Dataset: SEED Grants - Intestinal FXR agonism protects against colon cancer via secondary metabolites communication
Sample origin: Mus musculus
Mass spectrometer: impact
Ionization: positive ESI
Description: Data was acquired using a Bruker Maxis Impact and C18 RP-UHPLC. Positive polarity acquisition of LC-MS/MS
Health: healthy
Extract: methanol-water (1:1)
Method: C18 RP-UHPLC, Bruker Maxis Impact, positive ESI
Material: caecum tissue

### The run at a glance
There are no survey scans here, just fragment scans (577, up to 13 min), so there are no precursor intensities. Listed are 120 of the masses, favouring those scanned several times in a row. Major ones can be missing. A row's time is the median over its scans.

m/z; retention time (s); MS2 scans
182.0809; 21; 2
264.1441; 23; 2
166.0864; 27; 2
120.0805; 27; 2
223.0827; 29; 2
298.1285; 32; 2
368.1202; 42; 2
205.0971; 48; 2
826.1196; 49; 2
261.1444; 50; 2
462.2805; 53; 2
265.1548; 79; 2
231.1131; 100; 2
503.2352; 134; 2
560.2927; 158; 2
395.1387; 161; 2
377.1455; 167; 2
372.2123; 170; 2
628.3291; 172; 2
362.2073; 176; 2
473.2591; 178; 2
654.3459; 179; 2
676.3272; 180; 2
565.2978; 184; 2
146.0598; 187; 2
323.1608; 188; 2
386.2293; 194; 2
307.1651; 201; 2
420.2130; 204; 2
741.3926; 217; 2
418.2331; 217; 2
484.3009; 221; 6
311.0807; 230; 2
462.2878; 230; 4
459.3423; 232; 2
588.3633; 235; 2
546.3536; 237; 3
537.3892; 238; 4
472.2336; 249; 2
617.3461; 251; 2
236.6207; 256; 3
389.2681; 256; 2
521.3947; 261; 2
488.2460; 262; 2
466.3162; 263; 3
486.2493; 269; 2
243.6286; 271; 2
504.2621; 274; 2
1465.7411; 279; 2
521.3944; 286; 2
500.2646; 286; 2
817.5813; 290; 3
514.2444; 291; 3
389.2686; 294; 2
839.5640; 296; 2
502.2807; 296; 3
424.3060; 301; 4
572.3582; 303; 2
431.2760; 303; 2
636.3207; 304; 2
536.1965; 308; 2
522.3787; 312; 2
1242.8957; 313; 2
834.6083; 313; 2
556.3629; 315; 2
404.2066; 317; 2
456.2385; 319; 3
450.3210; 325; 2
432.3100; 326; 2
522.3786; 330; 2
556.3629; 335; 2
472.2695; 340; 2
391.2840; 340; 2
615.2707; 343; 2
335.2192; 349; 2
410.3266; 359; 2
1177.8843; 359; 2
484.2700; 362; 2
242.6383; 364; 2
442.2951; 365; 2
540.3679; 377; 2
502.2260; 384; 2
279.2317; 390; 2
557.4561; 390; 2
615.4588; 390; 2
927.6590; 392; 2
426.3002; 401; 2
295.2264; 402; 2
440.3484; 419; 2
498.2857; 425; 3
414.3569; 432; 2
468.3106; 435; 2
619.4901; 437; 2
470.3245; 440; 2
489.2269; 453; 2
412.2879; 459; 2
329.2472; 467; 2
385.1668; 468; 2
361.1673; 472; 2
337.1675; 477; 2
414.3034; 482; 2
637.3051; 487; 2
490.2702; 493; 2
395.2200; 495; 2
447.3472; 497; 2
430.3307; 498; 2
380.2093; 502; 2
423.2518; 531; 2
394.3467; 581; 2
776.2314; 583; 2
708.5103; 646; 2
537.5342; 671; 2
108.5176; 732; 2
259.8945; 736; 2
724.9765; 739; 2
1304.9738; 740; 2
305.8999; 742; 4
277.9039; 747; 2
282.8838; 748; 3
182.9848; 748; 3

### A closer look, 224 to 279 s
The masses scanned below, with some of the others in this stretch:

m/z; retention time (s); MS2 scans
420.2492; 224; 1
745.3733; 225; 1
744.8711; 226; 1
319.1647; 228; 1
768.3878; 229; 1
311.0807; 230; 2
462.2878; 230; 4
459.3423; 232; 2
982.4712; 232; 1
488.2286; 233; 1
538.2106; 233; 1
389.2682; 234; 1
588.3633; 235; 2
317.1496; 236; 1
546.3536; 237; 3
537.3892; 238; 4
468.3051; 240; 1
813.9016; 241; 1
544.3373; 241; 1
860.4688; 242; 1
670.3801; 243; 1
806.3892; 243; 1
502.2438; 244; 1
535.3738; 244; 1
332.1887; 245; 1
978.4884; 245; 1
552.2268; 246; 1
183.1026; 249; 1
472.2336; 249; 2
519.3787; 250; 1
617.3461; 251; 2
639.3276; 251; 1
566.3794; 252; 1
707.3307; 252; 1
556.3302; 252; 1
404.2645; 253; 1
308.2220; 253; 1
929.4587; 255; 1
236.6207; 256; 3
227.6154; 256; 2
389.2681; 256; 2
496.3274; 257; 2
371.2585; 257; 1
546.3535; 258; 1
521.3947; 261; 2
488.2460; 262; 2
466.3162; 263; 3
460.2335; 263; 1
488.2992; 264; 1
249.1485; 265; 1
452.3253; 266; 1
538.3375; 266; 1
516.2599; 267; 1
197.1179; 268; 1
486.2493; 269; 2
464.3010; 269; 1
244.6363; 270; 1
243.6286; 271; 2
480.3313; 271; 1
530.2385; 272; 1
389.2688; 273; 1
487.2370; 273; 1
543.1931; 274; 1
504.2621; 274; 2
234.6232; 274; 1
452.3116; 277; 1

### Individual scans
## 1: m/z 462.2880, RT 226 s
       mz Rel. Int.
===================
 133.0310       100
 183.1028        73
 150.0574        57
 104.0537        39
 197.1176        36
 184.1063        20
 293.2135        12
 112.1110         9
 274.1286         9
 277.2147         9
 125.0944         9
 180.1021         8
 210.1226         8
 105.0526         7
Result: Ion formula probably C23H44NO6S+. This scan alone may not settle the call.
Fragment ions:
  112.1110 = C7H14N+
  133.0310 = C5H9O2S+
  150.0574 = C5H12NO2S+
  180.1021 = C10H14NO2+
  197.1176 = C11H17O3+
  274.1286 = C12H20NO6+
  293.2135 = C15H33O3S+

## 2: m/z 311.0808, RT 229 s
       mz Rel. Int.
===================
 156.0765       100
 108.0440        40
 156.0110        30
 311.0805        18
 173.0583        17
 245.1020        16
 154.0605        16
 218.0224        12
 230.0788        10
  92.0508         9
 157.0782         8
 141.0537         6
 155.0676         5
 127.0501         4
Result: [M+H]+ of C12H14N4O4S, probably Sulfadimethoxine, COc1cc(NS(=O)(=O)c2ccc(N)cc2)nc(OC)n1. Likely class: Benzene and substituted derivatives.
Possible structures for C12H14N4O4S [M+H]+ (probability):
  Sulfadimethoxine, COc1cc(NS(=O)(=O)c2ccc(N)cc2)nc(OC)n1: 0.78
  sulphamoprine, COc1cc(OC)nc(NS(=O)(=O)c2ccc(N)cc2)n1: 0.09
  Sulfadoxine, COc1ncnc(NS(=O)(=O)c2ccc(N)cc2)c1OC: 0.05
  not listed: 0.08
Fragment ions:
  108.0440 = C6H6NO+
  127.0501 = C5H7N2O2+
  141.0537 = C7H9O3+
  154.0605 = C6H8N3O2+ (piece *Nc1cc(OC)nc(OC)n1)
  156.0110 = C6H6NO2S+ (piece *S(=O)(=O)c1ccc(N)cc1)
  156.0765 = C6H10N3O2+ (piece *Nc1cc(OC)nc(OC)n1)
  173.0583 = C9H7N3O+•
  218.0224 = C6H8N3O4S+ (piece *S(=O)(=O)Nc1cc(OC)nc(OC)n1)
  230.0788 = C11H10N4O2+•
  311.0805 = C12H15N4O4S+ precursor

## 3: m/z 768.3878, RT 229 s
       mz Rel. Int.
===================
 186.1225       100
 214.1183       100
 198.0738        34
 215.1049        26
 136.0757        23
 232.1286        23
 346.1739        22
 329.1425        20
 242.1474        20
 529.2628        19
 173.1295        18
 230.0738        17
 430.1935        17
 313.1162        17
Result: By mass alone: 136.0757 C8H10NO+. No formula scored well. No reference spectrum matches.

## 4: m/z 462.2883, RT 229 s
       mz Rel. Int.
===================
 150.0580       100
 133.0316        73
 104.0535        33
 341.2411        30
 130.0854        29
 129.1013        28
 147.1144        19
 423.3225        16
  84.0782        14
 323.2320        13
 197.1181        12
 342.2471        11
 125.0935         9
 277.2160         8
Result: Ion formula probably C23H44NO6S+. This scan alone may not settle the call.
Fragment ions:
  104.0535 = C4H10NS+
  130.0854 = C6H12NO2+
  133.0316 = C5H9O2S+
  150.0580 = C5H12NO2S+
  277.2160 = C18H29O2+

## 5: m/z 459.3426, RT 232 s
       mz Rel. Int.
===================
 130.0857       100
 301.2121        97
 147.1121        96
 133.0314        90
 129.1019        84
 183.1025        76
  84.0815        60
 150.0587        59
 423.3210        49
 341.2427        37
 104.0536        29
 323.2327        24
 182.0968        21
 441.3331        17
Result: Likely formula C24H46N2O6 ([M+H]+, ion C24H47N2O6+).
Fragment ions:
  84.0815 = C5H10N+
  129.1019 = C6H13N2O+
  130.0857 = C6H12NO2+
  147.1121 = C6H15N2O2+
  182.0968 = C13H12N+
  301.2121 = C15H29N2O4+
  341.2427 = C18H33N2O4+
  423.3210 = C24H43N2O4+
  441.3331 = C24H45N2O5+

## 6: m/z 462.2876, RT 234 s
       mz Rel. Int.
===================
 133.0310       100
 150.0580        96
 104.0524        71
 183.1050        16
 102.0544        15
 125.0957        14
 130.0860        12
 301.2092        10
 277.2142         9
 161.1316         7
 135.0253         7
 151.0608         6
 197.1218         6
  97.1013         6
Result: Ion formula probably C23H44NO6S+.
Fragment ions:
  97.1013 = C7H13+
  102.0544 = C4H8NO2+
  104.0524 = C4H10NS+
  125.0957 = C8H13O+
  130.0860 = C6H12NO2+
  133.0310 = C5H9O2S+
  135.0253 = C8H7S+
  150.0580 = C5H12NO2S+
  161.1316 = C12H17+

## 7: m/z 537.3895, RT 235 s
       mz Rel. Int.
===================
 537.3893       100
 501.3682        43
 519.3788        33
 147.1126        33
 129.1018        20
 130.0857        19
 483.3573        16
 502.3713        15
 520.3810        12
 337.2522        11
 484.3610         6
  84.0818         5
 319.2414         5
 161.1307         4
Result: Likely formula C30H52N2O6 ([M+H]+, ion C30H53N2O6+). Likely class: Steroids and steroid derivatives.
Fragment ions:
  129.1018 = C6H13N2O+
  130.0857 = C6H12NO2+
  147.1126 = C6H15N2O2+
  483.3573 = C30H47N2O3+
  501.3682 = C30H49N2O4+
  519.3788 = C30H51N2O5+
  537.3893 = C30H53N2O6+ precursor

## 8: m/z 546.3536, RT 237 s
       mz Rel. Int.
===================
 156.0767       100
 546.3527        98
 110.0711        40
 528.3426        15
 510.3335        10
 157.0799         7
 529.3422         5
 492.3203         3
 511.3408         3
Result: Likely formula C30H47N3O6 ([M+H]+, ion C30H48N3O6+). Likely class: Steroids and steroid derivatives.
Possible structures for C30H47N3O6 [M+H]+ (probability):
  His-CA, CC(CCC(=O)NC(Cc1cnc[nH]1)C(=O)O)C1CCC2C3C(O)CC4CC(O)CCC4(C)C3CC(O)C12C: 0.14
  His-bMCA, CC(CCC(=O)NC(Cc1cnc[nH]1)C(=O)O)C1CCC2C3C(O)C(O)C4CC(O)CCC4(C)C3CCC12C (in silico): 0.08
  not listed: 0.78
Fragment ions:
  110.0711 = C5H8N3+
  156.0767 = C6H10N3O2+
  510.3335 = C30H44N3O4+
  528.3426 = C30H46N3O5+
  546.3527 = C30H48N3O6+ precursor

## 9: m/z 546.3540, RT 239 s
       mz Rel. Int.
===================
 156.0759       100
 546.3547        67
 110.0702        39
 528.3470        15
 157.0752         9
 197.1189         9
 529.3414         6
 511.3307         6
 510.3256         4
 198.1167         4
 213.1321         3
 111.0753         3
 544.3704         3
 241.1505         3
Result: Likely formula C30H47N3O6 ([M+H]+, ion C30H48N3O6+). This scan alone may not settle the call.
Fragment ions:
  110.0702 = C5H8N3+
  156.0759 = C6H10N3O2+
  157.0752 = C10H9N2+
  546.3547 = C30H48N3O6+ precursor

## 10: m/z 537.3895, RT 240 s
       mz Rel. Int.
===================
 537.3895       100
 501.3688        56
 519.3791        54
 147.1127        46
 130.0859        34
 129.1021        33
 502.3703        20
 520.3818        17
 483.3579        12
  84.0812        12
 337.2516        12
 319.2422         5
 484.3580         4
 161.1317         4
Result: Composition C30H53N2O6+; not identified further. Likely class: Steroids and steroid derivatives.
Fragment ions:
  84.0812 = C5H10N+
  129.1021 = C6H13N2O+
  130.0859 = C6H12NO2+
  147.1127 = C6H15N2O2+
  161.1317 = C12H17+
  483.3579 = C30H47N2O3+
  501.3688 = C30H49N2O4+
  519.3791 = C30H51N2O5+
  537.3895 = C30H53N2O6+ precursor

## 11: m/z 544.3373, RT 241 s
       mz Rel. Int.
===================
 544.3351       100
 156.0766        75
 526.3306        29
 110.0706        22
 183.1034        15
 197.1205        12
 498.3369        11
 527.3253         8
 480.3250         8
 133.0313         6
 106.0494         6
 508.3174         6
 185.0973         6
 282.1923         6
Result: Likely formula C30H45N3O6 ([M+H]+, ion C30H46N3O6+). Likely class: Steroids and steroid derivatives.
Fragment ions:
  106.0494 = C3H8NO3+
  110.0706 = C5H8N3+
  156.0766 = C6H10N3O2+
  183.1034 = C13H13N+•
  197.1205 = C14H15N+•
  508.3174 = C30H42N3O4+
  544.3351 = C30H46N3O6+ precursor

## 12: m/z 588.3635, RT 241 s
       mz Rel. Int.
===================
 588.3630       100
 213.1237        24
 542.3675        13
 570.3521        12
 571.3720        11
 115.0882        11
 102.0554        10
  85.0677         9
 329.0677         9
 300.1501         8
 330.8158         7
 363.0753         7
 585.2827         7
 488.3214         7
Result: Composition C32H50N3O7+; not identified further. This scan alone may not settle the call.

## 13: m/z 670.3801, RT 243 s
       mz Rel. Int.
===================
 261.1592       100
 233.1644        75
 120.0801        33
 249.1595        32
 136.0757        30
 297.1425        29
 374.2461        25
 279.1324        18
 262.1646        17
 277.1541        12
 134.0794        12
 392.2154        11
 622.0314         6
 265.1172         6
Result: By mass alone: 136.0757 C8H10NO+, 120.0801 C8H10N+. No formula scored well. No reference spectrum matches.

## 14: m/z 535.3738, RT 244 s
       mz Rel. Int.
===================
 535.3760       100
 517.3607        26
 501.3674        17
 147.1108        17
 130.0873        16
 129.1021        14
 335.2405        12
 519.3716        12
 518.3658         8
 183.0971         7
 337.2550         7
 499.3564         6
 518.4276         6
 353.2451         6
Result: Composition C30H51N2O6+; not identified further.

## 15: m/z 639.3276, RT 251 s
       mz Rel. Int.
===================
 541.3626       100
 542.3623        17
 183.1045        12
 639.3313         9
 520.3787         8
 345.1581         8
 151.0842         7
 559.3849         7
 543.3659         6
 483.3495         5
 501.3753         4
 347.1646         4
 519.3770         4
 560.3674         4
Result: Composition C30H52N2NaO9S+; not identified further. This ion alone may not settle the call.

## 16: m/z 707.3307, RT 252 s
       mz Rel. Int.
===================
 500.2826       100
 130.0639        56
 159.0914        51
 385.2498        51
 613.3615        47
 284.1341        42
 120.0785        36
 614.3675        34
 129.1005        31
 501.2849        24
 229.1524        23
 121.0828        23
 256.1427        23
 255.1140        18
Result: By mass alone: 159.0914 C10H11N2+. No formula scored well. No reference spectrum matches.

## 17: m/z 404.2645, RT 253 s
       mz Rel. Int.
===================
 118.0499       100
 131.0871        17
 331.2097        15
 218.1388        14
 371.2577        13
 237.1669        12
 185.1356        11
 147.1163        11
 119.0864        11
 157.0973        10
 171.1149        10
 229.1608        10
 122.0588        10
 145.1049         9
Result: Ion formula probably C20H38NO7+.
Fragment ions:
  119.0864 = C9H11+
  147.1163 = C11H15+
  218.1388 = C10H20NO4+

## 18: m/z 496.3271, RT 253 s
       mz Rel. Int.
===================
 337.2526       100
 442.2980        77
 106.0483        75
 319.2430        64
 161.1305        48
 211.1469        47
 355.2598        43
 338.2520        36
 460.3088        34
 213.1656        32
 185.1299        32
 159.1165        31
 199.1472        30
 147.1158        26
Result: [M+H]+ of C27H45NO7; probably Ser-CA, CC(CCC(=O)NC(CO)C(=O)O)C1CCC2C3C(O)CC4CC(O)CCC4(C)C3CC(O)C12C or a near isomer.

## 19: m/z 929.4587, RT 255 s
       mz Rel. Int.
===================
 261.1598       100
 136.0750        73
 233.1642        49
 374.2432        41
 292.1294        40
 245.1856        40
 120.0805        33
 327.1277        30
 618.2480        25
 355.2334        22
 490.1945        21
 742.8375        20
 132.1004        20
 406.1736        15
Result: By mass alone: 120.0805 C8H10N+. No formula scored well. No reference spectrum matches.

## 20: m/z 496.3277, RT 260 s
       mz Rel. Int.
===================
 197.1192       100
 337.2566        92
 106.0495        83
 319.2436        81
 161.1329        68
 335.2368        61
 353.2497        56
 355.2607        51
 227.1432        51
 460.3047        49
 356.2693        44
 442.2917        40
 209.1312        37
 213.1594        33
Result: Composition C27H46NO7+; not identified further.
Fragment ions:
  106.0495 = C3H8NO3+
  161.1329 = C12H17+
  197.1192 = C14H15N+•
  209.1312 = C16H17+
  227.1432 = C16H19O+
  335.2368 = C24H31O+
  356.2693 = C24H36O2+•
  442.2917 = C24H42O7+•
  460.3047 = C27H42NO5+

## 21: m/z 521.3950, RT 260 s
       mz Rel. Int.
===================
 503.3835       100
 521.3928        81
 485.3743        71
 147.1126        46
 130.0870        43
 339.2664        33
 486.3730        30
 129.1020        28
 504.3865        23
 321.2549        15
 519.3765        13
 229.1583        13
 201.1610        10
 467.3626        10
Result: [M+H]+ of C30H52N2O5: Lys-DCA, CC(CCC(=O)NC(CCCCN)C(=O)O)C1CCC2C3CCC4CC(O)CCC4(C)C3CC(O)C12C, or an isomer much like it. Likely class: Steroids and steroid derivatives.
Possible structures for C30H52N2O5 [M+H]+ (probability):
  Lys-DCA, CC(CCC(=O)NC(CCCCN)C(=O)O)C1CCC2C3CCC4CC(O)CCC4(C)C3CC(O)C12C: 0.15
  CC(CCC(=O)NCCCCC(N)C(=O)O)C1CCC2C3CCC4CC(O)CCC4(C)C3CC(O)C12C: 0.03
  not listed: 0.82
Fragment ions:
  129.1020 = C6H13N2O+
  130.0870 = C6H12NO2+
  147.1126 = C6H15N2O2+
  229.1583 = C16H21O+
  467.3626 = C30H47N2O2+
  485.3743 = C30H49N2O3+
  503.3835 = C30H51N2O4+
  521.3928 = C30H53N2O5+ precursor

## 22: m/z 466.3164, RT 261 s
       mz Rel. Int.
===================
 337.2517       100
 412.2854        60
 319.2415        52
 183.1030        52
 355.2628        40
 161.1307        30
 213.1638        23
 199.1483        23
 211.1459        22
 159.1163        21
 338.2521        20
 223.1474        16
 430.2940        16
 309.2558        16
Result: C26H43NO6, seen as [M+H]+. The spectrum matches glycohyocholic acid, CC(CCC(=O)NCC(=O)O)C1CCC2C3C(O)C(O)C4CC(O)CCC4(C)C3CCC12C (MSI level 2). (Lipids and lipid-like molecules > Steroids and steroid derivatives).
Fragment ions:
  159.1163 = C12H15+
  199.1483 = C15H19+
  213.1638 = C16H21+
  223.1474 = C17H19+
  319.2415 = C24H31+
  337.2517 = C24H33O+
  355.2628 = C24H35O2+
  412.2854 = C26H38NO3+
  430.2940 = C26H40NO4+

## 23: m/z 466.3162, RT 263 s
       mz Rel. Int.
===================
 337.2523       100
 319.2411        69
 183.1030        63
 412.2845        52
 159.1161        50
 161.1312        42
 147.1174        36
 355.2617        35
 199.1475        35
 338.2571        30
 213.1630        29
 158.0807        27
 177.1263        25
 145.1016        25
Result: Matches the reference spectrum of glycohyocholic acid. Formula C26H43NO6, ion [M+H]+, structure C(NC(=O)CCC(C)C1CCC2C3C(O)C(O)C4CC(O)CCC4(C)C3CCC12C)C(=O)O.
Fragment ions:
  145.1016 = C11H13+
  147.1174 = C11H15+
  158.0807 = C7H12NO3+ (piece *C(C)CCC(=O)NCC(=O)O)
  159.1161 = C12H15+
  177.1263 = C12H17O+
  199.1475 = C15H19+
  213.1630 = C16H21+
  319.2411 = C24H31+
  337.2523 = C24H33O+
  355.2617 = C24H35O2+
  412.2845 = C26H38NO3+

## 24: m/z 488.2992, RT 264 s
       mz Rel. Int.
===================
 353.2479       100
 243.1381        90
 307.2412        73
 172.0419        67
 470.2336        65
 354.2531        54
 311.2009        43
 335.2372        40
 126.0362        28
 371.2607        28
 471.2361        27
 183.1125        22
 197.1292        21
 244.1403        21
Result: Comes out with scan 22, and the two masses fit one molecule, C26H43NO6, as [M+H]+ there and [M+Na]+ here. Tentatively glycohyocholic acid, CC(CCC(=O)NCC(=O)O)C1CCC2C3C(O)C(O)C4CC(O)CCC4(C)C3CCC12C or a related isomer (C26H43NO6, [M+Na]+). This ion alone may not settle the call.
Fragment ions:
  243.1381 = C16H19O2+
  307.2412 = C23H31+
  335.2372 = C24H31O+
  353.2479 = C24H33O2+
  354.2531 = C22H35NaO2+•

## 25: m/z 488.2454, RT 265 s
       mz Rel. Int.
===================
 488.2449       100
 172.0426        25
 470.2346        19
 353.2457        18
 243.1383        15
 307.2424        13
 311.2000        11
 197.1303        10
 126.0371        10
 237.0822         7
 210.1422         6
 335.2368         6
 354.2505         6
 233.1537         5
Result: Precursor loses H2O to 470.2346. No formula scored well. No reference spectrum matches.

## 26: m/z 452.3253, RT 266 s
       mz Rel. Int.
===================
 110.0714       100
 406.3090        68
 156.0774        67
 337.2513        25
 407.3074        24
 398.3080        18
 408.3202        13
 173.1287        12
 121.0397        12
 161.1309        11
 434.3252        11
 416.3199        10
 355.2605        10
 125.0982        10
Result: By mass alone: 173.1287 C8H17N2O2+, 110.0714 C5H8N3+. No formula scored well. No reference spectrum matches.

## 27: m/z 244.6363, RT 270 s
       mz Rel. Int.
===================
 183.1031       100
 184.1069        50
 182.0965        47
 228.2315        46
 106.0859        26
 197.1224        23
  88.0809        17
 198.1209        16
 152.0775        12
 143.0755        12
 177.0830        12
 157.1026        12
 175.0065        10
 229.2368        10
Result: No formula scored well. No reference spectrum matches.

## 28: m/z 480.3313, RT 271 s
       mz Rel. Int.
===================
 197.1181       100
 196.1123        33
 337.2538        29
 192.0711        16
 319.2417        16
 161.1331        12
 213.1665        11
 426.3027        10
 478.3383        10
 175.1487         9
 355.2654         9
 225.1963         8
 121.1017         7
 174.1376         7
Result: Composition C27H46NO6+; not identified further.

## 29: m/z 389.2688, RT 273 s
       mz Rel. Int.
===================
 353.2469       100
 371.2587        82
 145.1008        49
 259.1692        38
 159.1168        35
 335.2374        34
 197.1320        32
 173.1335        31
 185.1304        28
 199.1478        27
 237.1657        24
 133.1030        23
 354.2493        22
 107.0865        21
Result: Composition C24H37O4+; not identified further. Likely class: Steroids and steroid derivatives.
Possible structures (probability):
  3,12-Diketocholanic acid, CC(CCC(=O)O)C1CCC2C3CCC4CC(=O)CCC4(C)C3CC(=O)C12C as [M+H]+: 0.07
  7-Ketodeoxycholic acid, CC(CCC(=O)O)C1CCC2C3C(=O)CC4CC(O)CCC4(C)C3CC(O)C12C as [M+H-H2O]+: 0.04
  2b-Hydroxycholate, CC(CCC(=O)O)C1CCC2C3C(O)CC4CC(O)C(O)CC4(C)C3CC(O)C12C as [M+H-2H2O]+: 0.03
  CC(CCC(=O)O)C1CCC2C3C(O)C(O)C4CC(O)CCC4(C)C3CC(O)C12C as [M+H-2H2O]+: 0.03
  not listed: 0.83
Fragment ions:
  145.1008 = C11H13+
  159.1168 = C12H15+
  197.1320 = C15H17+
  199.1478 = C15H19+
  259.1692 = C17H23O2+
  335.2374 = C24H31O+
  353.2469 = C24H33O2+
  371.2587 = C24H35O3+

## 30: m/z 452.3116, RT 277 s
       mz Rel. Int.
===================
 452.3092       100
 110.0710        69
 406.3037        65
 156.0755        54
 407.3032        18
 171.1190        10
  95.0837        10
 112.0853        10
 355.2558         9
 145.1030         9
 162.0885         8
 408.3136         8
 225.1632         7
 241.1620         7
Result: Likely formula C24H41N3O5 ([M+H]+, ion C24H42N3O5+).

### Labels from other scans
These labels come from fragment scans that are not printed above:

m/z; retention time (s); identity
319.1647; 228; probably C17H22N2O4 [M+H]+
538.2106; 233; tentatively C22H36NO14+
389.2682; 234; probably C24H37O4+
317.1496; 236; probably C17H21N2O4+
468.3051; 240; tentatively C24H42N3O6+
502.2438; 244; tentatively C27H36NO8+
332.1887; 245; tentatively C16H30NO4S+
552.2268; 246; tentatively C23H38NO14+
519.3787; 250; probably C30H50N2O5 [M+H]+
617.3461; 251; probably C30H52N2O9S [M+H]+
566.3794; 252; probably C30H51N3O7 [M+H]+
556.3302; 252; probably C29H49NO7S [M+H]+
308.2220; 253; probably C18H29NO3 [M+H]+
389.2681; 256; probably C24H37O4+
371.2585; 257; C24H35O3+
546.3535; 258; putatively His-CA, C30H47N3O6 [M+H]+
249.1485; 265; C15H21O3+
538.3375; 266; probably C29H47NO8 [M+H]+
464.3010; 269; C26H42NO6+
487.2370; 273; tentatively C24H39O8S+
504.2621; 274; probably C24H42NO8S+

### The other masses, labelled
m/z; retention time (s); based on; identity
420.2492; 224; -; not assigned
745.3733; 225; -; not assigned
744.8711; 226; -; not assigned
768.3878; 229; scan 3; not assigned
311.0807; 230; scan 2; likely Sulfadimethoxine, C12H14N4O4S [M+H]+, often an added standard
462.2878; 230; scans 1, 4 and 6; tentatively C23H44NO6S+
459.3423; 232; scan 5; probably C24H46N2O6 [M+H]+
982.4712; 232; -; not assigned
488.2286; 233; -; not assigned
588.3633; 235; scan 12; probably C32H50N3O7+
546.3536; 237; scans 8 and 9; probably C30H47N3O6 [M+H]+
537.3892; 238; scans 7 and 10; probably C30H52N2O6 [M+H]+
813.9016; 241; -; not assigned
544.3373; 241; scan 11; probably C30H45N3O6 [M+H]+
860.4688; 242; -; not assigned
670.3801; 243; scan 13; not assigned
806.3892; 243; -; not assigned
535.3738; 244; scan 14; probably C30H51N2O6+
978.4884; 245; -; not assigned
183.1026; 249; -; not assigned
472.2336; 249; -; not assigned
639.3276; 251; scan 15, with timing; probably [M+Na]+ of the molecule that gives 617.3461 (C30H52N2O9S)
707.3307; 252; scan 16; not assigned
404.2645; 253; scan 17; tentatively C20H38NO7+
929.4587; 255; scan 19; not assigned
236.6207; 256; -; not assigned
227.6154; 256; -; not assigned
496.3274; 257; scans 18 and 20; likely Ser-CA or an isomer, C27H45NO7 [M+H]+
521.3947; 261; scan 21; Lys-DCA or an isomer, C30H52N2O5 [M+H]+
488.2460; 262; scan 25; not assigned
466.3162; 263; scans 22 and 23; putatively glycohyocholic acid, C26H43NO6 [M+H]+
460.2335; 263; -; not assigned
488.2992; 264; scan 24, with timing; probably [M+Na]+ of the molecule that gives 466.3162 (putatively glycohyocholic acid)
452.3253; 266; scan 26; not assigned
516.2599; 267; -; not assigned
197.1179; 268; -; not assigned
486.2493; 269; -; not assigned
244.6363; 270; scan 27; not assigned
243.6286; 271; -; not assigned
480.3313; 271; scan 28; probably C27H46NO6+
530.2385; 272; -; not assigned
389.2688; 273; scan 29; C24H37O4+
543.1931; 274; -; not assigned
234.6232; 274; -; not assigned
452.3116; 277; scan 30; probably C24H41N3O5 [M+H]+

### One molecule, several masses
- At 251 s, 2 masses probably come from one molecule, C30H52N2O9S: 617.3461 [M+H]+ and 639.3276 [M+Na]+.
- At 263 s, 2 masses probably come from one molecule, putatively glycohyocholic acid (C26H43NO6): 466.3162 [M+H]+ and 488.2992 [M+Na]+.